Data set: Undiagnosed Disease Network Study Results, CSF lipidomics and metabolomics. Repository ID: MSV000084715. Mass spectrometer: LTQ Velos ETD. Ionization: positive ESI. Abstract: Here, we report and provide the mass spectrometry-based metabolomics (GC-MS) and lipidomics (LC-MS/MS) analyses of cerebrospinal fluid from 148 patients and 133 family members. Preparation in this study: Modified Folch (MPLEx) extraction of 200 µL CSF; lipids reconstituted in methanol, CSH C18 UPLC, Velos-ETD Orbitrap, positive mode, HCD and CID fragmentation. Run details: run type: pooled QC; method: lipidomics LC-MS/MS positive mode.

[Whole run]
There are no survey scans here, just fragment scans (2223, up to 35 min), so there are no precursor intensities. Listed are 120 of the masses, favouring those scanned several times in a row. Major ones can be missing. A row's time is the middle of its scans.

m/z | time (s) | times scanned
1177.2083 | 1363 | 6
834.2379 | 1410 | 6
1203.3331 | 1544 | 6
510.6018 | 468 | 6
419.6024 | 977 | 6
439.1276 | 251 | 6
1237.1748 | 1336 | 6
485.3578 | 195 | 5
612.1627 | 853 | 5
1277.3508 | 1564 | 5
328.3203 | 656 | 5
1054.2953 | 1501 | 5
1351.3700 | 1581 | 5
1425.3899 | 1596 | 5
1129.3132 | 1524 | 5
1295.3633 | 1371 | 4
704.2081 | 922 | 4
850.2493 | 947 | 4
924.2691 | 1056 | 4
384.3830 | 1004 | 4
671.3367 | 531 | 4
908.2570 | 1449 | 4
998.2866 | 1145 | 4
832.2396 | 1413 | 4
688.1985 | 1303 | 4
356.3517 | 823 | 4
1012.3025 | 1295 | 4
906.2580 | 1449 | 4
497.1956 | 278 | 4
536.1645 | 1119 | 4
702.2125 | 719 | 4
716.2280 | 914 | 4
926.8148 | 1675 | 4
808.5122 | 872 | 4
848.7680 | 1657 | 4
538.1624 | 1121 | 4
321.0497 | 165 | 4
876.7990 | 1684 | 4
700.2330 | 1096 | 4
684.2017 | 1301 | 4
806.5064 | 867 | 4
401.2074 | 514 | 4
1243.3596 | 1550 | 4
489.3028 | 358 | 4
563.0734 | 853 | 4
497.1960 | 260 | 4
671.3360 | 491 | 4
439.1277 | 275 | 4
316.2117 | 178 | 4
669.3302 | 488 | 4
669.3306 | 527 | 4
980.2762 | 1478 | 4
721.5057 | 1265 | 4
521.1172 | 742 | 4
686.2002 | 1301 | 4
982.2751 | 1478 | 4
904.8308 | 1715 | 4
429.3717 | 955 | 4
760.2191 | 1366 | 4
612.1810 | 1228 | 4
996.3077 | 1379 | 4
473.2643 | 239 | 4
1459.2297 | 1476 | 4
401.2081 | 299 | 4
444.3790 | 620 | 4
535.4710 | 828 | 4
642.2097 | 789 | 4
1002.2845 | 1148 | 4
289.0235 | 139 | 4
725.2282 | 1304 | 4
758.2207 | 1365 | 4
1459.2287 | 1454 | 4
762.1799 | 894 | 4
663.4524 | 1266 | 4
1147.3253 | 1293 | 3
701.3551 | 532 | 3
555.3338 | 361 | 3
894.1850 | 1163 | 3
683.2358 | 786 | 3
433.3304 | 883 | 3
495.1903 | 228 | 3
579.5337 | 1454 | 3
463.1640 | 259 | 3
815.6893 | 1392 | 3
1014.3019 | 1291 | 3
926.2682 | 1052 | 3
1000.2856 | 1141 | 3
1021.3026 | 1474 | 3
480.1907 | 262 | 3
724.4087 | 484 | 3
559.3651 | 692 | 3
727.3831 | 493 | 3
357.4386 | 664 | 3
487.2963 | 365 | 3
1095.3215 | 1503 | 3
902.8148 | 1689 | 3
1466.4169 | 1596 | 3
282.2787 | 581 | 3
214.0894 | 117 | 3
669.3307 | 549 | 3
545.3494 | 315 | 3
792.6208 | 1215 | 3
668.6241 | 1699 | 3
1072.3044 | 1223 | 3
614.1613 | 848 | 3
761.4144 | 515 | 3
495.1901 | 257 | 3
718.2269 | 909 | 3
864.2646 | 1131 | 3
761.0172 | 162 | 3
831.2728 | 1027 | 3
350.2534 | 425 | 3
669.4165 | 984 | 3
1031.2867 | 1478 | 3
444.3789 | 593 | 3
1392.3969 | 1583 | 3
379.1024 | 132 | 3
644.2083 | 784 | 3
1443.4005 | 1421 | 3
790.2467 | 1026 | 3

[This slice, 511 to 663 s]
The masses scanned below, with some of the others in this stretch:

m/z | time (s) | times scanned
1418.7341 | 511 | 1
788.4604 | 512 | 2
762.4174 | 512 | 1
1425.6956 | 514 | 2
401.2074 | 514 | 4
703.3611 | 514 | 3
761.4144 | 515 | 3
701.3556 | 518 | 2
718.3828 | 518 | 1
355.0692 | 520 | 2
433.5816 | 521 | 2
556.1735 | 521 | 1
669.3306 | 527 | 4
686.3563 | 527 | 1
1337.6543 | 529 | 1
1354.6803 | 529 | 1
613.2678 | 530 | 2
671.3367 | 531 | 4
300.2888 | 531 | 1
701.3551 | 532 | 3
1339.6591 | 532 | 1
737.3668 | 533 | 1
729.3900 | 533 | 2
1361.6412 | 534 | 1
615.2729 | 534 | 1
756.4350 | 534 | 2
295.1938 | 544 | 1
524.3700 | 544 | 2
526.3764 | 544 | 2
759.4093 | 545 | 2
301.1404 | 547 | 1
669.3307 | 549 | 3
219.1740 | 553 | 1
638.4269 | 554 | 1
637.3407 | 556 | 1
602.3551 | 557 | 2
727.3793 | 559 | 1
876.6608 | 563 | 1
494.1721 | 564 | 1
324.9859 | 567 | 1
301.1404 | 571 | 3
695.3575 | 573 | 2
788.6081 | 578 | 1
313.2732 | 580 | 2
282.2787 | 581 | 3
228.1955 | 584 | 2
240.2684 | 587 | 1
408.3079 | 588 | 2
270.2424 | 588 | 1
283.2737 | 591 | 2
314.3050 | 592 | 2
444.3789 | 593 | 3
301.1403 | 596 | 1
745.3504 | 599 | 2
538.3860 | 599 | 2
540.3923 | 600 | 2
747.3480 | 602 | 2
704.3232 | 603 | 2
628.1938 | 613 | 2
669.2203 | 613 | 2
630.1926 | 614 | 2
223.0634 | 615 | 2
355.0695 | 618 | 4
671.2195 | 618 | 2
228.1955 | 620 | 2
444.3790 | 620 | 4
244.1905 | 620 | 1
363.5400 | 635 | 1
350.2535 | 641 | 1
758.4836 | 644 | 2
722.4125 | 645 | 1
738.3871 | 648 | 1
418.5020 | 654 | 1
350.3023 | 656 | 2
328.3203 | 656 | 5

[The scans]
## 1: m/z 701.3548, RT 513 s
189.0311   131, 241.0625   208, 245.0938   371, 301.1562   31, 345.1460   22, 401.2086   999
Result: Best ion formula, uncertain: C35H59O10P2+.
Annotated peaks:
  189.0311: C7H10O4P+
  241.0625: C11H14O4P+
  245.0938: C11H18O4P+
  401.2086: C20H34O6P+

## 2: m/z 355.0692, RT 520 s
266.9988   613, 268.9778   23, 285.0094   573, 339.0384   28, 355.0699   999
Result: Likely siloxane background ion.

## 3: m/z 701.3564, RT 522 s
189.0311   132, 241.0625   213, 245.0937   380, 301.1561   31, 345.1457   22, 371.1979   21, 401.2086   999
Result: Best ion formula, uncertain: C35H59O10P2+.
Annotated peaks:
  189.0311: C7H10O4P+
  241.0625: C11H14O4P+
  245.0937: C11H18O4P+
  401.2086: C20H34O6P+

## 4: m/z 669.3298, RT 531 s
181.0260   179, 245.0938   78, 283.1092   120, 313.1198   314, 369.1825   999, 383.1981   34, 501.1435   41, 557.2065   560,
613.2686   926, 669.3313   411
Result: Losses from the precursor: C4H8 to 613.2686. Tentative formulas, best first: C41H46N2NaO5+, score 0.16. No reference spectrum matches.

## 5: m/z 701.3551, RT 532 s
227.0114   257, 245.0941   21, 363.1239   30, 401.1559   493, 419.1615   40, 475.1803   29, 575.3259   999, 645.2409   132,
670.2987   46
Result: Best ion formula, uncertain: C35H59O10P2+. A better scan would help confirm this.
Annotated peaks:
  575.3259: C29H53O7P2+

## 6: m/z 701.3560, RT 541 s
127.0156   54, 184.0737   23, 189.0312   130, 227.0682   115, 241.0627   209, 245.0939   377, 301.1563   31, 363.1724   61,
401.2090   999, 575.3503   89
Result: Best ion formula, uncertain: C35H59O10P2+.
Annotated peaks:
  127.0156: C2H8O4P+
  189.0312: C7H10O4P+
  227.0682: C7H16O6P+
  241.0627: C11H14O4P+
  245.0939: C11H18O4P+
  363.1724: C20H28O4P+
  401.2090: C20H34O6P+
  575.3503: C33H52O6P+

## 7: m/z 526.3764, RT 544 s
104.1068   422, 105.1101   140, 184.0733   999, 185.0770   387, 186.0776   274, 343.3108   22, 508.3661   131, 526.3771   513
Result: Ion formula C26H55NO7P+; adduct and structure open. Class: Glycerophospholipids. What was isolated is the M+2 isotope of that ion.

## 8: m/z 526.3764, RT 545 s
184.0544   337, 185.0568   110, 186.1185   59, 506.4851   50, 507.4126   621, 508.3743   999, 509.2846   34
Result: Ion formula C26H55NO7P+; adduct and structure open. What was isolated is the M+2 isotope of that ion.

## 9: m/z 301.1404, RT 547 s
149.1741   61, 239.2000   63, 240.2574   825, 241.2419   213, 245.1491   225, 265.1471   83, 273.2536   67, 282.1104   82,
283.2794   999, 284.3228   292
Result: Ion formula C16H22NaO4+; adduct and structure open. This ion alone may not settle the call.

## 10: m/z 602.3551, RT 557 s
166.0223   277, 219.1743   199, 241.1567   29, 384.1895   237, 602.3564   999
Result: Likely Cn1c(=O)n(Cc2cc(C(C)(C)C)c(O)c(C(C)(C)C)c2)c(=O)n(Cc2cc(C(C)(C)C)c(O)c(C(C)(C)C)c2)c1=O (C34H49N3O5, [M+Na]+).
Annotated peaks:
  166.0223: C4H5N3NaO3+
  219.1743: C15H23O+ from *Cc1cc(C(C)(C)C)c(O)c(C(C)(C)C)c1
  241.1567: C15H22NaO+
  384.1895: C19H27N3NaO4+
  602.3564: C34H49N3NaO5+ (precursor)
Chance of each structure for C34H49N3O5 [M+Na]+:
  Cn1c(=O)n(Cc2cc(C(C)(C)C)c(O)c(C(C)(C)C)c2)c(=O)n(Cc2cc(C(C)(C)C)c(O)c(C(C)(C)C)c2)c1=O (77%)
  not listed (23%)

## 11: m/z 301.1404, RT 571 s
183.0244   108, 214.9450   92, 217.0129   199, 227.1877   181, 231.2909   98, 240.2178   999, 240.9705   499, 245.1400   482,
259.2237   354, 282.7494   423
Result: Ion formula C16H22NaO4+; adduct and structure open. This ion alone may not settle the call.

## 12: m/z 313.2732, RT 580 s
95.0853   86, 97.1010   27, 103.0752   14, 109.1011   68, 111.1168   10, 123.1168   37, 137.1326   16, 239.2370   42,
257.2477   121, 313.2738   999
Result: Ion formula C19H37O3+; adduct and structure open.
Annotated peaks:
  95.0853: C7H11+
  97.1010: C7H13+
  103.0752: C5H11O2+
  109.1011: C8H13+
  111.1168: C8H15+
  123.1168: C9H15+
  137.1326: C10H17+
  239.2370: C16H31O+ (loss of C3H6O2)
  257.2477: C16H33O2+ (loss of C3H4O)
  313.2738: C19H37O3+ (precursor)

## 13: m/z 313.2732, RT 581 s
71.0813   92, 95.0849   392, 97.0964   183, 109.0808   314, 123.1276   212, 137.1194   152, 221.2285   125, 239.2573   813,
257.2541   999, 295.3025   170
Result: Best ion formula, uncertain: C19H37O3+.

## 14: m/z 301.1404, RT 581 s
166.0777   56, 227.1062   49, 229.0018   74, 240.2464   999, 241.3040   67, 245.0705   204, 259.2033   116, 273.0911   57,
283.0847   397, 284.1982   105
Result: Ion formula C16H22NaO4+; adduct and structure open. This ion alone may not settle the call.

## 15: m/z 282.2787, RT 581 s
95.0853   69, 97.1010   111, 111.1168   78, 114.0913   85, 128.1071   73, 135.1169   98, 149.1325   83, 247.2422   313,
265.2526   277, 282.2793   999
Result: A weak lead: FA 18:1 amide, C18H35NO, [M+H]+.
Annotated peaks:
  95.0853: C7H11+
  97.1010: C7H13+
  111.1168: C8H15+
  114.0913: C6H12NO+
  128.1071: C7H14NO+
  135.1169: C10H15+
  149.1325: C11H17+
  247.2422: C18H31+ (loss of H2O + NH3)
  265.2526: C18H33O+ (loss of NH3)
  282.2793: C18H36NO+ (precursor)

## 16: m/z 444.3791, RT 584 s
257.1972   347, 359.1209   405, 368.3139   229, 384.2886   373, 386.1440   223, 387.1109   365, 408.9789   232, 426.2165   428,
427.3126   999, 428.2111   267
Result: Best ion formula, uncertain: C24H50N3O4+. A better scan would help confirm this.

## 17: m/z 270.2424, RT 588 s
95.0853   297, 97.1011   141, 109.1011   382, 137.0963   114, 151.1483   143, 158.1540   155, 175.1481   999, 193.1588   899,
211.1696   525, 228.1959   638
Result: Ion formula C16H32NO2+; adduct and structure open.
Annotated peaks:
  95.0853: C7H11+
  97.1011: C7H13+
  109.1011: C8H13+
  137.0963: C9H13O+
  151.1483: C11H19+
  158.1540: C9H20NO+
  175.1481: C13H19+
  193.1588: C13H21O+
  211.1696: C13H23O2+ (loss of C3H9N)
  228.1959: C13H26NO2+ (loss of C3H6)

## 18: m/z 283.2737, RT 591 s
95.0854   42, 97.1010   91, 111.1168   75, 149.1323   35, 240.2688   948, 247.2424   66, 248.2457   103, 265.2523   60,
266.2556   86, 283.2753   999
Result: Best ion formula, uncertain: C17H35N2O+.
Annotated peaks:
  95.0854: C7H11+
  97.1010: C7H13+
  111.1168: C8H15+
  240.2688: C16H34N+ (loss of HNCO)
  283.2753: C17H35N2O+ (precursor)
Chance of each structure for C17H34N2O [M+H]+:
  CCCCCCC=CCCCCCCCCNC(N)=O (in silico) (17%)
  not listed (83%)

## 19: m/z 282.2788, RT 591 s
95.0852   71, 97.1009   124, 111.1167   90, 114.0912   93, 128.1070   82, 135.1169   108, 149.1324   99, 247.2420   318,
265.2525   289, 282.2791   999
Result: A weak lead: FA 18:1 amide, C18H35NO, [M+H]+.
Annotated peaks:
  95.0852: C7H11+
  97.1009: C7H13+
  111.1167: C8H15+
  114.0912: C6H12NO+
  128.1070: C7H14NO+
  135.1169: C10H15+
  149.1324: C11H17+
  247.2420: C18H31+ (loss of H2O + NH3)
  265.2525: C18H33O+ (loss of NH3)
  282.2791: C18H36NO+ (precursor)

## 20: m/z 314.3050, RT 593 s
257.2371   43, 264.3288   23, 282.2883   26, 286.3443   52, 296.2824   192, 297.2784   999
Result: Ion formula C19H40NO2+; adduct and structure open.
Annotated peaks:
  297.2784: C19H37O2+ (loss of NH3)

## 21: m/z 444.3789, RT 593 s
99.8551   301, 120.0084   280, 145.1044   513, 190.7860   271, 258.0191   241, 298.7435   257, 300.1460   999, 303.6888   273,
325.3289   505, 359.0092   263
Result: Best ion formula, uncertain: C24H50N3O4+. A better scan would help confirm this.

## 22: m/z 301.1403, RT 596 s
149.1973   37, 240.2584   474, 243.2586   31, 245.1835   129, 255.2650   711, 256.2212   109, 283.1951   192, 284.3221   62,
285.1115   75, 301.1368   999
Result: Best ion formula, uncertain: C16H22NaO4+. A better scan would help confirm this.

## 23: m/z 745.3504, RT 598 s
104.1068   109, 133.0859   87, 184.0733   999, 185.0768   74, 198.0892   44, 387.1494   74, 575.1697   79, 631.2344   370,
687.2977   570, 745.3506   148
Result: Small ions: 133.0859 C6H13O3+, 104.1068 C5H14NO+. Formula: undetermined. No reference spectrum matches.

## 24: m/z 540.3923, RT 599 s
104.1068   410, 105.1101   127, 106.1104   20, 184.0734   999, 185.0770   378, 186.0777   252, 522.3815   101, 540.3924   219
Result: Likely formula C27H56NO7P ([M+H]+, ion C27H57NO7P+). What was isolated is the M+2 isotope of that ion.

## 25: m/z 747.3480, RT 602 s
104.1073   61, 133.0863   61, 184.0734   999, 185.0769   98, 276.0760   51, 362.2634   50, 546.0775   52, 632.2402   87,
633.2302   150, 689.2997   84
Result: Small ions: 133.0863 C6H13O3+, 104.1073 C5H14NO+. Formula: undetermined. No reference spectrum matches.

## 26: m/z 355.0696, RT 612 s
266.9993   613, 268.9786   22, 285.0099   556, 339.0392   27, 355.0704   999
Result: Likely siloxane background ion.

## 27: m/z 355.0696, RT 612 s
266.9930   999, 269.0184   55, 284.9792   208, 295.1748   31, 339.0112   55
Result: Likely siloxane background ion. A better scan would help confirm this.

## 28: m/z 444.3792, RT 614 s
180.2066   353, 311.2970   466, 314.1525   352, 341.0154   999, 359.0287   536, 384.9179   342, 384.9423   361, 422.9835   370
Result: Likely siloxane background ion. A better scan would help confirm this.

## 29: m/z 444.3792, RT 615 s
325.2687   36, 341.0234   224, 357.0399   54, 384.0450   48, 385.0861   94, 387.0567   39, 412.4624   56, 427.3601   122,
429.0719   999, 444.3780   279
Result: Likely siloxane background ion. A better scan would help confirm this.

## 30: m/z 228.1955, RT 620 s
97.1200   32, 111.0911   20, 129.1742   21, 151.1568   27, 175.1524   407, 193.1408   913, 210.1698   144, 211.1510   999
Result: Best ion formula, uncertain: C13H26NO2+. A better scan would help confirm this. Much of the strong signal is not assigned to this ion.

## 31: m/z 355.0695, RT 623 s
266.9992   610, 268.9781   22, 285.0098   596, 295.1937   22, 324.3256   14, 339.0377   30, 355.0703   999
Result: Likely siloxane background ion.

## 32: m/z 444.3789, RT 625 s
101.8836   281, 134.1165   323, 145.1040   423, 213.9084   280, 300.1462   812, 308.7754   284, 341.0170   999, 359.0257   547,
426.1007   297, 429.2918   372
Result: Likely siloxane background ion. A better scan would help confirm this.

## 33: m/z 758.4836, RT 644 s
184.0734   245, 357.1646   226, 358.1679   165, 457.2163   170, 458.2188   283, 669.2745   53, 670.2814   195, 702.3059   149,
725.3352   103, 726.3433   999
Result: Best ion formula, uncertain: C44H64N5O6+. This ion alone may not settle the call. Much of the strong signal is not assigned to this ion.

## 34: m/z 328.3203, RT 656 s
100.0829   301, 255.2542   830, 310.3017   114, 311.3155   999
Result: Ion formula C20H42NO2+; adduct and structure open. A better scan would help confirm this.

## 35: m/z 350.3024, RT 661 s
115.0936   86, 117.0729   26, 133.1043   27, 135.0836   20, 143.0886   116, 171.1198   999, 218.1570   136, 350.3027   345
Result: Ion formula C20H41NNaO2+; adduct and structure open. This ion alone may not settle the call. Much of the strong signal is not assigned to this ion.

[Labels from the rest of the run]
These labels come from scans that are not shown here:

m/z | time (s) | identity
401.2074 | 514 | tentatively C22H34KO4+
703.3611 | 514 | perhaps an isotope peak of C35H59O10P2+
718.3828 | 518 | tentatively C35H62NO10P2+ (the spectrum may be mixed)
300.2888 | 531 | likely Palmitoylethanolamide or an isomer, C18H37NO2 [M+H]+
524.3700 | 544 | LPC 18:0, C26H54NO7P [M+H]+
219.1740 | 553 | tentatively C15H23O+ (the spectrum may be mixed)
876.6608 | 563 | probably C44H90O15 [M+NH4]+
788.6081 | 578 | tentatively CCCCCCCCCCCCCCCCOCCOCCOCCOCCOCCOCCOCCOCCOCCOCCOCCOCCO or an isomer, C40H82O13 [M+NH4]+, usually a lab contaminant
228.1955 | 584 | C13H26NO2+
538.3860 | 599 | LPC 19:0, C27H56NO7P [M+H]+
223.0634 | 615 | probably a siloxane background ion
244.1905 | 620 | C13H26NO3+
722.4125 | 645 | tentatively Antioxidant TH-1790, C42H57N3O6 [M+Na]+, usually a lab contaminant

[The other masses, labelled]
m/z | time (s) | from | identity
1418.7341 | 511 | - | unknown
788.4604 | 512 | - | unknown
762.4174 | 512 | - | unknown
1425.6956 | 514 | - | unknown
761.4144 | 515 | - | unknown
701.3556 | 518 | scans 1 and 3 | tentatively C35H59O10P2+
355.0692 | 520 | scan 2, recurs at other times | probably a siloxane background ion (perhaps background, or a peak's tail)
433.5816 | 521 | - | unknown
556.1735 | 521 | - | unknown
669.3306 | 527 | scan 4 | unknown
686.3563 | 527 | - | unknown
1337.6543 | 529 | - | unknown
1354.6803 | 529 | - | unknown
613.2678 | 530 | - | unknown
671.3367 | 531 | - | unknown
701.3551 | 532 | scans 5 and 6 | tentatively C35H59O10P2+
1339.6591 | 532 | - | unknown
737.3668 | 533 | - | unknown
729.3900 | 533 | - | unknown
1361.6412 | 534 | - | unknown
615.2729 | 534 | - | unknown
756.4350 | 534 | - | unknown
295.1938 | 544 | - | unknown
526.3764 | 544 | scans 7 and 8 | perhaps an isotope peak of C26H55NO7P+
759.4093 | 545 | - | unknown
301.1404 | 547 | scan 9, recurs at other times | probably C16H22NaO4+ (perhaps background, or a peak's tail)
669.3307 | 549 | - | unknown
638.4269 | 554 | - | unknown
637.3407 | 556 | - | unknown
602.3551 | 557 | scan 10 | likely Cn1c(=O)n(Cc2cc(C(C)(C)C)c(O)c(C(C)(C)C)c2)c(=O)n(Cc2cc(C(C)(C)C)c(O)c(C(C)(C)C)c2)c1=O, C34H49N3O5 [M+Na]+, usually a lab contaminant
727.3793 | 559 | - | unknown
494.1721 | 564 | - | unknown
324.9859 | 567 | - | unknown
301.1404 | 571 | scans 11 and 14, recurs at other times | probably C16H22NaO4+ (perhaps background, or a peak's tail)
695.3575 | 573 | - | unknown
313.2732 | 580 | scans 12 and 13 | C19H37O3+
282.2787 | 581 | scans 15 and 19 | tentatively FA 18:1 amide, C18H35NO [M+H]+, usually a lab contaminant
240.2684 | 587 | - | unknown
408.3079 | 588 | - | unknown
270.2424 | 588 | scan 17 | C16H32NO2+
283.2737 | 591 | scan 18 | tentatively C17H35N2O+
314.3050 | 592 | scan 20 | C19H40NO2+
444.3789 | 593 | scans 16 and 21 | tentatively C24H50N3O4+
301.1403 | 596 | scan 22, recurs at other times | tentatively C16H22NaO4+ (perhaps background, or a peak's tail)
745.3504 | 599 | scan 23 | unknown
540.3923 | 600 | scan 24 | perhaps an isotope peak of C27H57NO7P+
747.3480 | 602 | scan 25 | unknown
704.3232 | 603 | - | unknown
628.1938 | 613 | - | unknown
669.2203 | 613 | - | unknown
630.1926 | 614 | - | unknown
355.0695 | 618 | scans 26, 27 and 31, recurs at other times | probably a siloxane background ion (perhaps background, or a peak's tail)
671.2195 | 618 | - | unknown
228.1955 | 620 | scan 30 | tentatively C13H26NO2+ (the spectrum may be mixed)
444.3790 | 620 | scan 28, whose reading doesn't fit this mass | unknown
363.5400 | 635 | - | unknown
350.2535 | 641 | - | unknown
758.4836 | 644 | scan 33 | tentatively C44H64N5O6+ (the spectrum may be mixed)
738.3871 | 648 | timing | probably [M+K]+ of the molecule that gives 722.4125 (tentatively Antioxidant TH-1790), usually a lab contaminant
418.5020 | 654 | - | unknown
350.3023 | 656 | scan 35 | probably C20H41NNaO2+ (the spectrum may be mixed)
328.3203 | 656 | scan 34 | probably C20H42NO2+

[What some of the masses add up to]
- At 645 s, 2 masses probably come from one molecule, tentatively Antioxidant TH-1790 (C42H57N3O6), usually a lab contaminant: 722.4125 [M+Na]+ and 738.3871 [M+K]+.